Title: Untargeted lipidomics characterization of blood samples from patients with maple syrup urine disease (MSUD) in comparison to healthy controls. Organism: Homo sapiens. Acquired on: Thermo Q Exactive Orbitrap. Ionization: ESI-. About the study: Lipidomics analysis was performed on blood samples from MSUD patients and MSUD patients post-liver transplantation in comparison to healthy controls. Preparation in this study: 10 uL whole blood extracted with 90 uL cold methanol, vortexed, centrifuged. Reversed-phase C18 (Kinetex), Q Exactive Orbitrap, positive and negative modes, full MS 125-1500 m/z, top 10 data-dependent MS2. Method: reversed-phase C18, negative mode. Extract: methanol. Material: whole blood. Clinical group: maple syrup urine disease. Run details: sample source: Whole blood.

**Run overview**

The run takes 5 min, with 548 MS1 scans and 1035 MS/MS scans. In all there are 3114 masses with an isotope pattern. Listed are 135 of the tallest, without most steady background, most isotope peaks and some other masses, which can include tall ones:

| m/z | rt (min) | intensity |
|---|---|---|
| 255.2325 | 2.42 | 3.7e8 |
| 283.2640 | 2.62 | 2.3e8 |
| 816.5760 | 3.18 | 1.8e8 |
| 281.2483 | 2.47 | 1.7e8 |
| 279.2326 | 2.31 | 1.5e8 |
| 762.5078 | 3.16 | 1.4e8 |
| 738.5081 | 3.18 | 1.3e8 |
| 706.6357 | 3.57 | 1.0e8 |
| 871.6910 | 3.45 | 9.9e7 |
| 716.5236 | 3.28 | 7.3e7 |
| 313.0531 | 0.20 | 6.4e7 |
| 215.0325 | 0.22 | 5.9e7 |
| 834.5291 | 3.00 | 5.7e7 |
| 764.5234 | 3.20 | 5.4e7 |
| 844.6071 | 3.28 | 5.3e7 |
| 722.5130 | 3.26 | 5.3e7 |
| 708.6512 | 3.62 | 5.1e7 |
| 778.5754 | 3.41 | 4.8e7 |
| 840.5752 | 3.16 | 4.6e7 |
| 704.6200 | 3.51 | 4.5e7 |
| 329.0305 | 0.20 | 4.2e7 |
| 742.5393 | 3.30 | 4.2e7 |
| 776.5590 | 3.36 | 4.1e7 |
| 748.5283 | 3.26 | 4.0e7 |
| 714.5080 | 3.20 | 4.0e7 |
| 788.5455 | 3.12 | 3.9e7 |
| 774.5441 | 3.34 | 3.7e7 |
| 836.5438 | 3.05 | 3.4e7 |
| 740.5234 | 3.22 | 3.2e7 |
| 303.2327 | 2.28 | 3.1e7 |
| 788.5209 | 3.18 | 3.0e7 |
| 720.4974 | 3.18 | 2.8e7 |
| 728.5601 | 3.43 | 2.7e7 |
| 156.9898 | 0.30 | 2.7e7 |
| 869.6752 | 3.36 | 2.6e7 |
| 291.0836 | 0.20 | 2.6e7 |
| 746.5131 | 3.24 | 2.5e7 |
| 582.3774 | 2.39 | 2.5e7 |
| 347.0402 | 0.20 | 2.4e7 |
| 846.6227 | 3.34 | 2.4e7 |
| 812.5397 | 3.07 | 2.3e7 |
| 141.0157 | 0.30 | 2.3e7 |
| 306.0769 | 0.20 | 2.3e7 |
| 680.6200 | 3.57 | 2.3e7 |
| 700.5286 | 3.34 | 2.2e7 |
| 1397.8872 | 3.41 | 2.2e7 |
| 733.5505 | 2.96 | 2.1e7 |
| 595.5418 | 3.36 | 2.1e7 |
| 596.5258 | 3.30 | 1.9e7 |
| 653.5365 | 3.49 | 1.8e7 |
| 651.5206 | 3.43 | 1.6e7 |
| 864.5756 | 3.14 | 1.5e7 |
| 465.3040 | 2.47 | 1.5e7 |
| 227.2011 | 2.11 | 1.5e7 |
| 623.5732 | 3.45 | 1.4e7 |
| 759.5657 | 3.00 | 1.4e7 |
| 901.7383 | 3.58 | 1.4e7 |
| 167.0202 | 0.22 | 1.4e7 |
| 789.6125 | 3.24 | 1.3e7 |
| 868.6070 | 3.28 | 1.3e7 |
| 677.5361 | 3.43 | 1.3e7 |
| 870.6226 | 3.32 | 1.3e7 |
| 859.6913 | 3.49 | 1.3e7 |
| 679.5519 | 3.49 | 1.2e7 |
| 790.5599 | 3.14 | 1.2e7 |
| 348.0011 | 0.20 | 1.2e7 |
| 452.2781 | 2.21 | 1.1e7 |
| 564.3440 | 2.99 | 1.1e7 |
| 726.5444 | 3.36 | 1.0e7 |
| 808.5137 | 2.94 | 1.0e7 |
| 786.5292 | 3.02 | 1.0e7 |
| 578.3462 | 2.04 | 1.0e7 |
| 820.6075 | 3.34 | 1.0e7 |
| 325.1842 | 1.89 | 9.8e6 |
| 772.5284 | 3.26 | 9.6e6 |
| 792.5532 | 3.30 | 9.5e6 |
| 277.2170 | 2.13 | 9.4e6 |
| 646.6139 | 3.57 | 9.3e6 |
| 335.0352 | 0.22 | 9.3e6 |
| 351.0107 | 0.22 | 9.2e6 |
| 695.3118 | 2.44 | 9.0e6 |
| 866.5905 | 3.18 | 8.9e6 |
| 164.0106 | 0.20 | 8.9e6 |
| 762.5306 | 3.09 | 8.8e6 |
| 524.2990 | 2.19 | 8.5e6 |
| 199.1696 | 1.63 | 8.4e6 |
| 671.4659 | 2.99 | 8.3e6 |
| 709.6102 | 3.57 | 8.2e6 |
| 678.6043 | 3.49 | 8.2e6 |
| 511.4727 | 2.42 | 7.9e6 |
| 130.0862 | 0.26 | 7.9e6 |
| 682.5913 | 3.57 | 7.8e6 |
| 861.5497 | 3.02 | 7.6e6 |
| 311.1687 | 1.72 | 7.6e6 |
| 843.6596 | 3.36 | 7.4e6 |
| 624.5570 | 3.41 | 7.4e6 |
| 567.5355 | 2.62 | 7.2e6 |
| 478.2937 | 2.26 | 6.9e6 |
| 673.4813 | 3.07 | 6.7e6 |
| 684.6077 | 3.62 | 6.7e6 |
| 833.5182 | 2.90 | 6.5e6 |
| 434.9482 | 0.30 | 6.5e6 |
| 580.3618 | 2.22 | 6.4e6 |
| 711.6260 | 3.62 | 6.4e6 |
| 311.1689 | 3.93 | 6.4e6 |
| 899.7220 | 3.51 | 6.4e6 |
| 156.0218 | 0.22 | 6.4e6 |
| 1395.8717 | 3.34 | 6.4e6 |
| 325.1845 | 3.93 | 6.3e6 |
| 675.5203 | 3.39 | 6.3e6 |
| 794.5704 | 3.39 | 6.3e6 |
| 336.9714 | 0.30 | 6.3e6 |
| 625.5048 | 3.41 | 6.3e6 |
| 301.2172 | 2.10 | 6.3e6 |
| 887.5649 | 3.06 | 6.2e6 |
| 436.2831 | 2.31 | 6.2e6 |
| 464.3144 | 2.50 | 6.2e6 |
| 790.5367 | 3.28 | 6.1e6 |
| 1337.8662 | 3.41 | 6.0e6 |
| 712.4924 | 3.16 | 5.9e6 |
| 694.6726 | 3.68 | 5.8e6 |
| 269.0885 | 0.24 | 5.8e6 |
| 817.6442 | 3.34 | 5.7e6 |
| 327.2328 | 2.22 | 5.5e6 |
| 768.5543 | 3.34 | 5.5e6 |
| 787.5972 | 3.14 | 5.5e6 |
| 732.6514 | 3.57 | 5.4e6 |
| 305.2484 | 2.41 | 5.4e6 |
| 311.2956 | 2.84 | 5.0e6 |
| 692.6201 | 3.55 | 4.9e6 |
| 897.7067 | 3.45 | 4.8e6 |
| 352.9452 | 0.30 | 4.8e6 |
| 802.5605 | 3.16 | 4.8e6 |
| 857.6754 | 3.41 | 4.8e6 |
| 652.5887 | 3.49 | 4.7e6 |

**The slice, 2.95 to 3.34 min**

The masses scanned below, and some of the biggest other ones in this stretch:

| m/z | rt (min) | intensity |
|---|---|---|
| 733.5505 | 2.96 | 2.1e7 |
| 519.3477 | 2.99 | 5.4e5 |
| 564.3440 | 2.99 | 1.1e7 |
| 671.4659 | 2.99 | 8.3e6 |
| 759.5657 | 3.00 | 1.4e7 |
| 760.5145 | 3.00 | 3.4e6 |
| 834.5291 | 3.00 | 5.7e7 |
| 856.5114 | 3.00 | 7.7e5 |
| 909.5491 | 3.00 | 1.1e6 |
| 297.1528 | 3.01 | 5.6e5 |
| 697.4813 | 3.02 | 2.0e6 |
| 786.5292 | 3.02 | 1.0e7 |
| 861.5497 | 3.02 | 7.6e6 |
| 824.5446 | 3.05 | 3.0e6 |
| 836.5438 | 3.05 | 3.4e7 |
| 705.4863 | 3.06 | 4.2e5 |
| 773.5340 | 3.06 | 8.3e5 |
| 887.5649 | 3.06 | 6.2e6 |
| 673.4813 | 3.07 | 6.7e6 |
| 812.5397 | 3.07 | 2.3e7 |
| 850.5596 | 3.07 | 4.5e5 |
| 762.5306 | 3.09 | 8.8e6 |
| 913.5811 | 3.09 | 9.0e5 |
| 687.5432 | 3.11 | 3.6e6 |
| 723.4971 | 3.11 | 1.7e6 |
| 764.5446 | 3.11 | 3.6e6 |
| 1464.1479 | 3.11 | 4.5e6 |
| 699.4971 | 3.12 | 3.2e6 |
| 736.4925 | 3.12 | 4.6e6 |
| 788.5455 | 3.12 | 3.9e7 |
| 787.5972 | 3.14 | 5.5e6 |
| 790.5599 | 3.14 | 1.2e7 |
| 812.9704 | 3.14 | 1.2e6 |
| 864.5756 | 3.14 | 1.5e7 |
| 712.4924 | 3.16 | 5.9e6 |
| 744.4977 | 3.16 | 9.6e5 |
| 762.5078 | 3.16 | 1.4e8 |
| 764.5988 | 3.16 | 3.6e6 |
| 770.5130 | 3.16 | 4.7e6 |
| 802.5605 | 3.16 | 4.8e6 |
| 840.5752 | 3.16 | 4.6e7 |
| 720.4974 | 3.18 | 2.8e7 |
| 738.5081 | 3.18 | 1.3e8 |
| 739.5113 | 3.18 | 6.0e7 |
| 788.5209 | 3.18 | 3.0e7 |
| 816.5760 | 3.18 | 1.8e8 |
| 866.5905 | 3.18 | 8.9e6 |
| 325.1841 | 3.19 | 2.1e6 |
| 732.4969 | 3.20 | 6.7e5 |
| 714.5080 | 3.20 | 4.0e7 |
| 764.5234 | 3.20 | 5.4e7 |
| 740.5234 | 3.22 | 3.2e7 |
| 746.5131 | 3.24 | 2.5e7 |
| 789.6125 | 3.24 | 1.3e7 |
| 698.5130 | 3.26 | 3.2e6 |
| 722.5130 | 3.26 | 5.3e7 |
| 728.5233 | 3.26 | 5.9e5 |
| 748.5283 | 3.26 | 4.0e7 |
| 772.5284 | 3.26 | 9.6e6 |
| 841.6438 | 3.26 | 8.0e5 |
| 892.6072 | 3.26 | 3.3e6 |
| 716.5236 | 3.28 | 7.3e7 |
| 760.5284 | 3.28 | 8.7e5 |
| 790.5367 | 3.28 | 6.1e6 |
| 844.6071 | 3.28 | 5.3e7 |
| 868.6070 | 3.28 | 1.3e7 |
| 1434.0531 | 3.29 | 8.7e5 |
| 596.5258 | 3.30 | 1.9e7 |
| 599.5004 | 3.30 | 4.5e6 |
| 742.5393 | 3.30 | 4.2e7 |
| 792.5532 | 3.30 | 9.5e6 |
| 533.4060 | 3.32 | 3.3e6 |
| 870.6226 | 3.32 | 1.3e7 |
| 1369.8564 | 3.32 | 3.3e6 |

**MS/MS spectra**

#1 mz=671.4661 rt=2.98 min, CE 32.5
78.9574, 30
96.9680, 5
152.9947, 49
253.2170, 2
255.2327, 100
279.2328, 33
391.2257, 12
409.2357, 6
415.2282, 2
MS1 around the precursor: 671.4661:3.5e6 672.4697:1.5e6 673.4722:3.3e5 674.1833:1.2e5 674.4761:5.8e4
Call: PA 16:0_18:2, C37H69O8P, [M-H]-; phosphatidic acid by its class-specific fragments.
Peak assignments: 409.2357 C19H38O7P-; 279.2328 C18H31O2-; 255.2327 C16H31O2-; 152.9947 C3H6O5P-

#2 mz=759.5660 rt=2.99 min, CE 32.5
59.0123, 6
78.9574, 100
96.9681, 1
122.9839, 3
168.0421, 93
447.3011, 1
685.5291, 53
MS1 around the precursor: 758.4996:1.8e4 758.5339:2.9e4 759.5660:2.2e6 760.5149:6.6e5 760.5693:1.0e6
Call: The ion is C41H80N2O8P-.

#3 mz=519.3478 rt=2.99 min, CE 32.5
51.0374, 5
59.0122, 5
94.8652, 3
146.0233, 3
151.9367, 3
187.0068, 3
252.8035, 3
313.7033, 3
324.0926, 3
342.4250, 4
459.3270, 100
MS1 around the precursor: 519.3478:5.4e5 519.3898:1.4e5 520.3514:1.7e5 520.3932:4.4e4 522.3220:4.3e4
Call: Best ion formula, uncertain: C34H47O4-. A better scan would help confirm this.

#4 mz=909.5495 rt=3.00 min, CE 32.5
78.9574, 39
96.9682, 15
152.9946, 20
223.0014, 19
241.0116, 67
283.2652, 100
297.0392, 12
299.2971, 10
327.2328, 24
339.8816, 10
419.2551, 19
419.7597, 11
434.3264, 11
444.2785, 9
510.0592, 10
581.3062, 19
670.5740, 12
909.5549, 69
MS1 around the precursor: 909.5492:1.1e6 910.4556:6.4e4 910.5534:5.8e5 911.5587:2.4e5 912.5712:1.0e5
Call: [M-H]- of C49H83O13P. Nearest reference: PI 40:6; the fit is partial. Only the total of carbons and double bonds is known. Class: phosphatidylinositol.
Peak assignments: 909.5549 C49H82O13P- (precursor); 419.2551 C21H40O6P-; 327.2328 C22H31O2-; 297.0392 C16H9O6-; 241.0116 C6H10O8P-; 223.0014 C6H8O7P-; 152.9946 C3H6O5P-

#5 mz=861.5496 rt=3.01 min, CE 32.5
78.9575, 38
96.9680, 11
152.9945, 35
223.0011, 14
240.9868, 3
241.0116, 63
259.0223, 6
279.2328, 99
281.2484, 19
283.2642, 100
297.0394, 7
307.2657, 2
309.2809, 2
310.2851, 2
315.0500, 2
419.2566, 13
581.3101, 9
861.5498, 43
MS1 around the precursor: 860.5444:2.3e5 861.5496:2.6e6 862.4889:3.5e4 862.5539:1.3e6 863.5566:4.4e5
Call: The fragments point to phosphatidylinositol: PI 18:0_18:2, C45H83O13P, [M-H]-.
Peak assignments: 861.5498 C45H82O13P- (precursor); 419.2566 C21H40O6P-; 297.0394 C16H9O6-; 283.2642 C18H35O2-; 281.2484 C18H33O2-; 279.2328 C18H31O2-; 259.0223 C6H12O9P-; 241.0116 C6H10O8P-; 223.0011 C6H8O7P-; 152.9945 C3H6O5P-

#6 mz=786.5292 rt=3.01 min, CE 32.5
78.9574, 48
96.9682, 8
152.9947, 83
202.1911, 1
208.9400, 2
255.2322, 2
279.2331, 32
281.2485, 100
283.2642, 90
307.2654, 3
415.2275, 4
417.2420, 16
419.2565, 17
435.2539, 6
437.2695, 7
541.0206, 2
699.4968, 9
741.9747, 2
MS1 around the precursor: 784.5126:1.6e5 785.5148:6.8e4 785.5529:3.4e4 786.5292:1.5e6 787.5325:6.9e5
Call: Fragments are those of a phosphatidylserine. Mass fits PS 18:1_18:1, C42H78NO10P, as [M-H]-. Chain lengths come from the fragments; sn-positions and double-bond positions are open.
Peak assignments: 699.4968 C39H72O8P- loss of C3H5NO2; 419.2565 C21H40O6P-; 417.2420 C28H33O3-; 415.2275 C28H31O3-; 283.2642 C18H35O2-; 281.2485 C18H33O2-; 279.2331 C18H31O2-; 152.9947 C3H6O5P-

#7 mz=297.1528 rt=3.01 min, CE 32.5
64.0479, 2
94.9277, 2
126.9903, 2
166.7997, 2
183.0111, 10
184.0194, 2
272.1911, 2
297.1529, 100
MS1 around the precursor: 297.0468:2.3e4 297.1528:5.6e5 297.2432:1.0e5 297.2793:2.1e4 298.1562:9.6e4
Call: Best ion formula, uncertain: C16H25O3S-. A better scan would help confirm this.
Peak assignments: 297.1529 C16H25O3S- (precursor); 184.0194 C8H8O3S-•; 183.0111 C8H7O3S-

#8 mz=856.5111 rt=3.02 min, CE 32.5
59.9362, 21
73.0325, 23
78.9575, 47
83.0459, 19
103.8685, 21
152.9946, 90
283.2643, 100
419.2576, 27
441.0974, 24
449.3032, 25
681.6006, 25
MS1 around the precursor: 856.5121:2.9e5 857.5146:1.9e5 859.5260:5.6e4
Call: Lipid PS 40:6 (C46H78NO10P, [M+Na-2H]-); chains and positions are not fixed. Another ion of the same compound would help confirm this.
Peak assignments: 419.2576 C28H35O3-; 283.2643 C18H35O2-

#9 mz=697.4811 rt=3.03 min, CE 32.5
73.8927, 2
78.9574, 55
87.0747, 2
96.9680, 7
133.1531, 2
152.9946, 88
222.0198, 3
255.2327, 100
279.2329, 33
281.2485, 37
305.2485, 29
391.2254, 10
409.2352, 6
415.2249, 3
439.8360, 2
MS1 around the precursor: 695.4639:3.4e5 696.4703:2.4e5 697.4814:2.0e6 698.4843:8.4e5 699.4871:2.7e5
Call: Fragments are those of a phosphatidic acid. Mass fits PA 36:3, C39H71O8P, as [M-H]-.
Peak assignments: 409.2352 C19H38O7P-; 391.2254 C19H36O6P-; 305.2485 C20H33O2-; 281.2485 C18H33O2-; 279.2329 C18H31O2-; 255.2327 C16H31O2-; 152.9946 C3H6O5P-

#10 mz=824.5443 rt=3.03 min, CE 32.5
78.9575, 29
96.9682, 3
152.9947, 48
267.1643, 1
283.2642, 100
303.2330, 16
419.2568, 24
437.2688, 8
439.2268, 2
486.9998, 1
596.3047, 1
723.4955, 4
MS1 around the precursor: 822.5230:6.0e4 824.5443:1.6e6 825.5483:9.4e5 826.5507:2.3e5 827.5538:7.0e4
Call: Lipid PS 39:4 (C45H80NO10P, [M-H]-); chains and positions are not fixed.
Peak assignments: 437.2688 C28H37O4-; 303.2330 C20H31O2-; 283.2642 C18H35O2-; 152.9947 C3H6O5P-

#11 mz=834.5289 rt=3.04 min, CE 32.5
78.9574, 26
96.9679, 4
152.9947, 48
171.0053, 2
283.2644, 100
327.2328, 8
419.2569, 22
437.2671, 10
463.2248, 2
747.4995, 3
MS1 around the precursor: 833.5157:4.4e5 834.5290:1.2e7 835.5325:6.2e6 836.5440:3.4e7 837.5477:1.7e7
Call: Elutes with scan 8, and together they fit one molecule, C46H78NO10P, as [M+Na-2H]- there and [M-H]- here. That would make the ion C46H77NO10P-.
Peak assignments: 437.2671 C21H42O7P-; 419.2569 C28H35O3-; 327.2328 C22H31O2-; 283.2644 C18H35O2-; 152.9947 C3H6O5P-

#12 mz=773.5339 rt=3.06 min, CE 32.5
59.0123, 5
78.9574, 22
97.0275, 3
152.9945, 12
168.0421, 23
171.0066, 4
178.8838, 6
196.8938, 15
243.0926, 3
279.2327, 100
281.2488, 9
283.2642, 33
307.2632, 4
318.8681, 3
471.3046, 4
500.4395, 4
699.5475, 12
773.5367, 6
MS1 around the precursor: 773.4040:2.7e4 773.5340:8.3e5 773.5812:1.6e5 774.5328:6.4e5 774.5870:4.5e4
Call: Fragments are those of a phosphatidylglycerol (or its isomer BMP). Mass fits PG 18:0_18:2, C42H79O10P, as [M-H]-. Chain lengths come from the fragments; sn-positions and double-bond positions are open.
Peak assignments: 773.5367 C42H78O10P- (precursor); 307.2632 C20H35O2-; 283.2642 C18H35O2-; 281.2488 C18H33O2-; 279.2327 C18H31O2-; 171.0066 C3H8O6P-; 168.0421 C8H8O4-•; 152.9945 C3H6O5P-

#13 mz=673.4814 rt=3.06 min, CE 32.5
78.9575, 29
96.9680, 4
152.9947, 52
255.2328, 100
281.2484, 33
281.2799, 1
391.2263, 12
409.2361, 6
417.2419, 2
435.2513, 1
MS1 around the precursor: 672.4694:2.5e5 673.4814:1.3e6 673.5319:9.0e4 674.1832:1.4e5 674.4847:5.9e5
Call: [M-H]- of PA 16:0_18:1, C37H71O8P (rule-based lipid annotation).
Peak assignments: 409.2361 C19H38O7P-; 281.2484 C18H33O2-; 255.2328 C16H31O2-; 152.9947 C3H6O5P-

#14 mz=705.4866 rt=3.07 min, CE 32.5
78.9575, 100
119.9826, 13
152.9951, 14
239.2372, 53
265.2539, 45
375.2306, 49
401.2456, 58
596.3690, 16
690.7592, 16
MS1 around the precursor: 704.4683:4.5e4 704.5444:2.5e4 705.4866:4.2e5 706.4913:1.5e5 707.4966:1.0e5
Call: Best ion formula, uncertain: C41H70O7P-. Class: Glycerophospholipids.
Peak assignments: 401.2456 C21H38O5P-; 375.2306 C19H36O5P-; 265.2539 C18H33O-; 239.2372 C16H31O-; 152.9951 C3H6O5P-

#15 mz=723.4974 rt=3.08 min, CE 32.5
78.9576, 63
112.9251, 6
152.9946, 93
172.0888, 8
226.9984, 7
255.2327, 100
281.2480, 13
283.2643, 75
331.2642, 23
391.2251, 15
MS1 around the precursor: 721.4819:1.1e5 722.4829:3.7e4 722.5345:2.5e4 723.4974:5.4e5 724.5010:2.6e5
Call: Lipid: PA 16:0_22:4 (C41H73O8P, [M-H]-). Double-bond positions are not determined.
Peak assignments: 391.2251 C19H36O6P-; 331.2642 C22H35O2-; 283.2643 C18H35O2-; 281.2480 C18H33O2-; 255.2327 C16H31O2-; 152.9946 C3H6O5P-

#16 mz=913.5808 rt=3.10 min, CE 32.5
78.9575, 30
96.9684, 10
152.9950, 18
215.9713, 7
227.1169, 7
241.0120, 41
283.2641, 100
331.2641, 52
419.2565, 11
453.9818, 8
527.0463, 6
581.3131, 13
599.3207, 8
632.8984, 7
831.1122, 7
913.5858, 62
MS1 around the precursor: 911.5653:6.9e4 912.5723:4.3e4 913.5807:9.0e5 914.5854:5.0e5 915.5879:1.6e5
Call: PI 18:0_22:4, C49H87O13P, [M-H]-; phosphatidylinositol by its class-specific fragments. Chain lengths come from the fragments; sn-positions and double-bond positions are open.
Peak assignments: 913.5858 C49H86O13P- (precursor); 419.2565 C21H40O6P-; 331.2641 C22H35O2-; 283.2641 C18H35O2-; 241.0120 C6H10O8P-; 152.9950 C3H6O5P-; 96.9684 H2O4P-

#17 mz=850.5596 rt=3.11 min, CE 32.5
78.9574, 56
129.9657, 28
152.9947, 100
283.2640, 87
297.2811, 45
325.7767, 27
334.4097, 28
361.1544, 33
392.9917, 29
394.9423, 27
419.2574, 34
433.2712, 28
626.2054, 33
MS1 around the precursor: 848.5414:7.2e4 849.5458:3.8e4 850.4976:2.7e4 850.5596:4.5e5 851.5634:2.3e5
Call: Best ion formula, uncertain: C47H81NO10P-.

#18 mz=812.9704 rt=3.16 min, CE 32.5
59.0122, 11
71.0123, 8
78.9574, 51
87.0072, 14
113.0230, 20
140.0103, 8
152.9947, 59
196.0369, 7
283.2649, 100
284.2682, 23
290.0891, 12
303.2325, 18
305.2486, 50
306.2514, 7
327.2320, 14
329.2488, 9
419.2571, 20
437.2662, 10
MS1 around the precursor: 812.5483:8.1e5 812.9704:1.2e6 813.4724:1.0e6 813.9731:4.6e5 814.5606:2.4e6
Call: Likely multiply charged ion. Another ion of the same compound would help confirm this. The spectrum may be mixed.

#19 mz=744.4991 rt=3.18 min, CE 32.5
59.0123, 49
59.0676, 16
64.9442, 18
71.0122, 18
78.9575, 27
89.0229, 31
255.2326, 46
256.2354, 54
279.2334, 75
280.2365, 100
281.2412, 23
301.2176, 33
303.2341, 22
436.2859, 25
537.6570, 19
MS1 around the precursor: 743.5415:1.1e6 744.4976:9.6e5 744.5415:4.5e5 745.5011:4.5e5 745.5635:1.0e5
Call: Best ion formula, uncertain: C43H71NO7P-. Another ion of the same compound would help confirm this. Much of the strong signal is not assigned to this ion.

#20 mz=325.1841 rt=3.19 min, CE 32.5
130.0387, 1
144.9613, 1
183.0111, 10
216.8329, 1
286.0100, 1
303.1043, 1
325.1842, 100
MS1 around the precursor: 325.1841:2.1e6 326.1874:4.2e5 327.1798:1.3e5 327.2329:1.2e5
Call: Best ion formula, uncertain: C18H29O3S-.
Peak assignments: 325.1842 C18H29O3S- (precursor); 183.0111 C8H7O3S-

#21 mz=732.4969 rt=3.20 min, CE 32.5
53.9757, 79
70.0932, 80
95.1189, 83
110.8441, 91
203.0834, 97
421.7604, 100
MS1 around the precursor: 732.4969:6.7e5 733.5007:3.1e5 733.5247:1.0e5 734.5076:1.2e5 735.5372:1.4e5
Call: Best ion formula, uncertain: C42H71NO7P-. Another ion of the same compound would help confirm this. Much of the strong signal is not assigned to this ion.

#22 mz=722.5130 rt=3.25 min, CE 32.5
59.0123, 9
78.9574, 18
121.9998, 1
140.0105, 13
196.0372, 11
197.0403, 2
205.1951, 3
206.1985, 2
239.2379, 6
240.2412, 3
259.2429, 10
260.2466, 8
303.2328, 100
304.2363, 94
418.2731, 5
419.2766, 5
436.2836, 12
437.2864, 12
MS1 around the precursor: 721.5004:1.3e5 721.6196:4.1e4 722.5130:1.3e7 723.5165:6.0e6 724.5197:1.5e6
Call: Ion C41H73NO7P-, likely [M-H]- of C41H74NO7P; structure open.

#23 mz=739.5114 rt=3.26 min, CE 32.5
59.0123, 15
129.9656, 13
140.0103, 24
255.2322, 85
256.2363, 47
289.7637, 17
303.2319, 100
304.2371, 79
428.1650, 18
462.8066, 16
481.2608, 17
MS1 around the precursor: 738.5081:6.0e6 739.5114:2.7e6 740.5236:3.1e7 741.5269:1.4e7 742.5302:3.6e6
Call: The ion is C41H73NO8P-. The selected precursor is its M+1 isotope peak.

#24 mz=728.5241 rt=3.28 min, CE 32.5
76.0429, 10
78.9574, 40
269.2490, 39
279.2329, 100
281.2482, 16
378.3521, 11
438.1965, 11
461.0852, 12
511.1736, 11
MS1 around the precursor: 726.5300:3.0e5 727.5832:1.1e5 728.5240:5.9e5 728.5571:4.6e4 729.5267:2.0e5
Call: The ion is C40H75NO8P-. A better scan would help confirm this.

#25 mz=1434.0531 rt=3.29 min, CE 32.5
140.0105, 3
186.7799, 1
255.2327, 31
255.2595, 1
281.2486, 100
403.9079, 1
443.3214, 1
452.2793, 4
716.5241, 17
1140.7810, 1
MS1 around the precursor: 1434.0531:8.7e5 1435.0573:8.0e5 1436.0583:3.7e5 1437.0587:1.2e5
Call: Likely the lipid PE 34:1 (C39H76NO8P, [2M-H]-). Another ion of the same compound would help confirm this.
Peak assignments: 281.2486 C18H33O2-; 255.2327 C16H31O2-

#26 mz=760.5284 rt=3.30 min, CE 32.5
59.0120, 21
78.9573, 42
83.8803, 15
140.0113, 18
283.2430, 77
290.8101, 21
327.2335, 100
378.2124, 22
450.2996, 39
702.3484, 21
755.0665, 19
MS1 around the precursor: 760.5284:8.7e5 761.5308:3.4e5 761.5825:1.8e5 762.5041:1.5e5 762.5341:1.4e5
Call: The ion is C44H75NO7P-.

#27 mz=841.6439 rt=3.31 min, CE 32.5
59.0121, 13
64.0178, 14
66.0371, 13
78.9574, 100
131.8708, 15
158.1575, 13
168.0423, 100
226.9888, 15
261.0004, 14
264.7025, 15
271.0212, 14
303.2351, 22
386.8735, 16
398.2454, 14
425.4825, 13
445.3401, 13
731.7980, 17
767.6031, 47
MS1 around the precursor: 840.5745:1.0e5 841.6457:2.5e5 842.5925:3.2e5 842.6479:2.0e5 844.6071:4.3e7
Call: Ion C47H90N2O8P-, likely [M+CH3COO]- of C45H87N2O6P; structure open.

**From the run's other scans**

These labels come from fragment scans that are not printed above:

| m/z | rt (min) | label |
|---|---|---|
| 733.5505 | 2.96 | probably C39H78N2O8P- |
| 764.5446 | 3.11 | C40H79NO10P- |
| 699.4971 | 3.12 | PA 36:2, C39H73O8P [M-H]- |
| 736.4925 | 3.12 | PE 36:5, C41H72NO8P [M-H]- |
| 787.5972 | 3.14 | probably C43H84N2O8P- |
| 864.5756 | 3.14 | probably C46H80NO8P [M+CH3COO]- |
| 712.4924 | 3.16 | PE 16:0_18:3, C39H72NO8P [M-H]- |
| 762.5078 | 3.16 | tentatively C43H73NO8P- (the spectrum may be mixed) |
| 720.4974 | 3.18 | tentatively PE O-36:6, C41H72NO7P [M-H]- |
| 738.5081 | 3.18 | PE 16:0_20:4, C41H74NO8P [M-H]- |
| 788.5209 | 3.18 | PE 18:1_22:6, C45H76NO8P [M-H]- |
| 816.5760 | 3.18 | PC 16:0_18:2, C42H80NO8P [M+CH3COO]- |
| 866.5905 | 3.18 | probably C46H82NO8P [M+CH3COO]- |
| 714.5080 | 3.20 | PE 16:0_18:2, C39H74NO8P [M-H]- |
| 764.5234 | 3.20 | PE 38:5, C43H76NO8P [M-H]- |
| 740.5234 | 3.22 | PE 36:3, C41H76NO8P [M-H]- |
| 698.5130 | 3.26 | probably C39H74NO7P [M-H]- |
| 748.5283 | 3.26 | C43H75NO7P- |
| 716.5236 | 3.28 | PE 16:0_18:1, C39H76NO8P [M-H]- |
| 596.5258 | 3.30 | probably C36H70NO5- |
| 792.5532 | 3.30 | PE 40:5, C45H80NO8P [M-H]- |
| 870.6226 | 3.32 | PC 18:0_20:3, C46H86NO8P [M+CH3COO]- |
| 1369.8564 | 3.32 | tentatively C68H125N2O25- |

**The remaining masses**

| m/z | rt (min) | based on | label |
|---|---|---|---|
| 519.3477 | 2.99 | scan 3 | tentatively C34H47O4- |
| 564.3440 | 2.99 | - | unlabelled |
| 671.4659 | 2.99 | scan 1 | PA 16:0_18:2, C37H69O8P [M-H]- |
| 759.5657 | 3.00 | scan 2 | probably C41H80N2O8P- |
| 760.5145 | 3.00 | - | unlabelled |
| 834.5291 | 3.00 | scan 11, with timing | probably [M-H]- of the molecule that gives 856.5114 (likely PS 40:6) |
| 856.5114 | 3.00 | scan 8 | likely PS 40:6, C46H78NO10P [M+Na-2H]- |
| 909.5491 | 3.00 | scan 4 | tentatively PI 40:6 or an isomer, C49H83O13P [M-H]- |
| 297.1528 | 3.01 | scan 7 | tentatively C16H25O3S- |
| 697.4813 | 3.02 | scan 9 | PA 36:3, C39H71O8P [M-H]- |
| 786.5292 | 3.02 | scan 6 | PS 18:1_18:1, C42H78NO10P [M-H]- |
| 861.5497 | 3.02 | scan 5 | PI 18:0_18:2, C45H83O13P [M-H]- |
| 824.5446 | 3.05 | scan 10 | PS 39:4, C45H80NO10P [M-H]- |
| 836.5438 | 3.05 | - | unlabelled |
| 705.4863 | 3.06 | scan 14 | tentatively C41H70O7P- |
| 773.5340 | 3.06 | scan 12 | PG 18:0_18:2 or its isomer BMP, C42H79O10P [M-H]- |
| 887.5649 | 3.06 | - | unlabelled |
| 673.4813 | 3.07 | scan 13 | PA 16:0_18:1, C37H71O8P [M-H]- |
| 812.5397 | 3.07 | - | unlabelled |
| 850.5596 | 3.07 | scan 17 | tentatively C47H81NO10P- |
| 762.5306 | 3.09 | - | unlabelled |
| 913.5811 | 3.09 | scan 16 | PI 18:0_22:4, C49H87O13P [M-H]- |
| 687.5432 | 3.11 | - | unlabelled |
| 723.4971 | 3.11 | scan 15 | PA 16:0_22:4, C41H73O8P [M-H]- |
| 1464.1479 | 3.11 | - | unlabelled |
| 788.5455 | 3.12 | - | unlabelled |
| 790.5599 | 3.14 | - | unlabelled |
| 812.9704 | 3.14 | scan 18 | probably a multiply charged ion |
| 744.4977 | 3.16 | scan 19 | tentatively C43H71NO7P- (the spectrum may be mixed) |
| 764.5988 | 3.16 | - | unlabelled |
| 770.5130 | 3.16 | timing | probably [M-H-H2O]- of the molecule that gives 788.5209 (PE 18:1_22:6) |
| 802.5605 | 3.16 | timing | probably [M+HCOO]- of the molecule that gives 816.5760 (PC 16:0_18:2) |
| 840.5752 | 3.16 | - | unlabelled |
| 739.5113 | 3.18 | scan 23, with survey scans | probably an isotope peak of 738.5081 |
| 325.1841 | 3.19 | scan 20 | tentatively C18H29O3S- |
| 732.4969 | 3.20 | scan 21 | tentatively C42H71NO7P- (the spectrum may be mixed) |
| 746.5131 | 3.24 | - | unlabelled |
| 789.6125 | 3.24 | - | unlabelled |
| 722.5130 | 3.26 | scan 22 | probably C41H74NO7P [M-H]- |
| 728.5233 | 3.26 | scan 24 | probably C40H75NO8P- |
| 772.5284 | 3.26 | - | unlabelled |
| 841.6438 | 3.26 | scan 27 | probably C45H87N2O6P [M+CH3COO]- |
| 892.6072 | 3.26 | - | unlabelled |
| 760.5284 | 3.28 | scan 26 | probably C44H75NO7P- |
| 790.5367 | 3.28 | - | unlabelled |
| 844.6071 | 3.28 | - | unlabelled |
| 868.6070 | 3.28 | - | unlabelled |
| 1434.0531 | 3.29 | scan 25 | likely PE 34:1, C39H76NO8P [2M-H]- |
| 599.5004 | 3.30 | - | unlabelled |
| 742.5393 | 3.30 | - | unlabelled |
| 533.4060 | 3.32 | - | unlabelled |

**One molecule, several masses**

- At 3.00 min, 2 masses probably come from one molecule, likely PS 40:6 (C46H78NO10P): 856.5114 [M+Na-2H]- and 834.5291 [M-H]-.
- At 3.18 min, 2 masses probably come from one molecule, PC 16:0_18:2 (C42H80NO8P): 816.5760 [M+CH3COO]- and 802.5605 [M+HCOO]-.
- At 3.18 min, 2 masses probably come from one molecule, PE 18:1_22:6 (C45H76NO8P): 788.5209 [M-H]- and 770.5130 [M-H-H2O]-.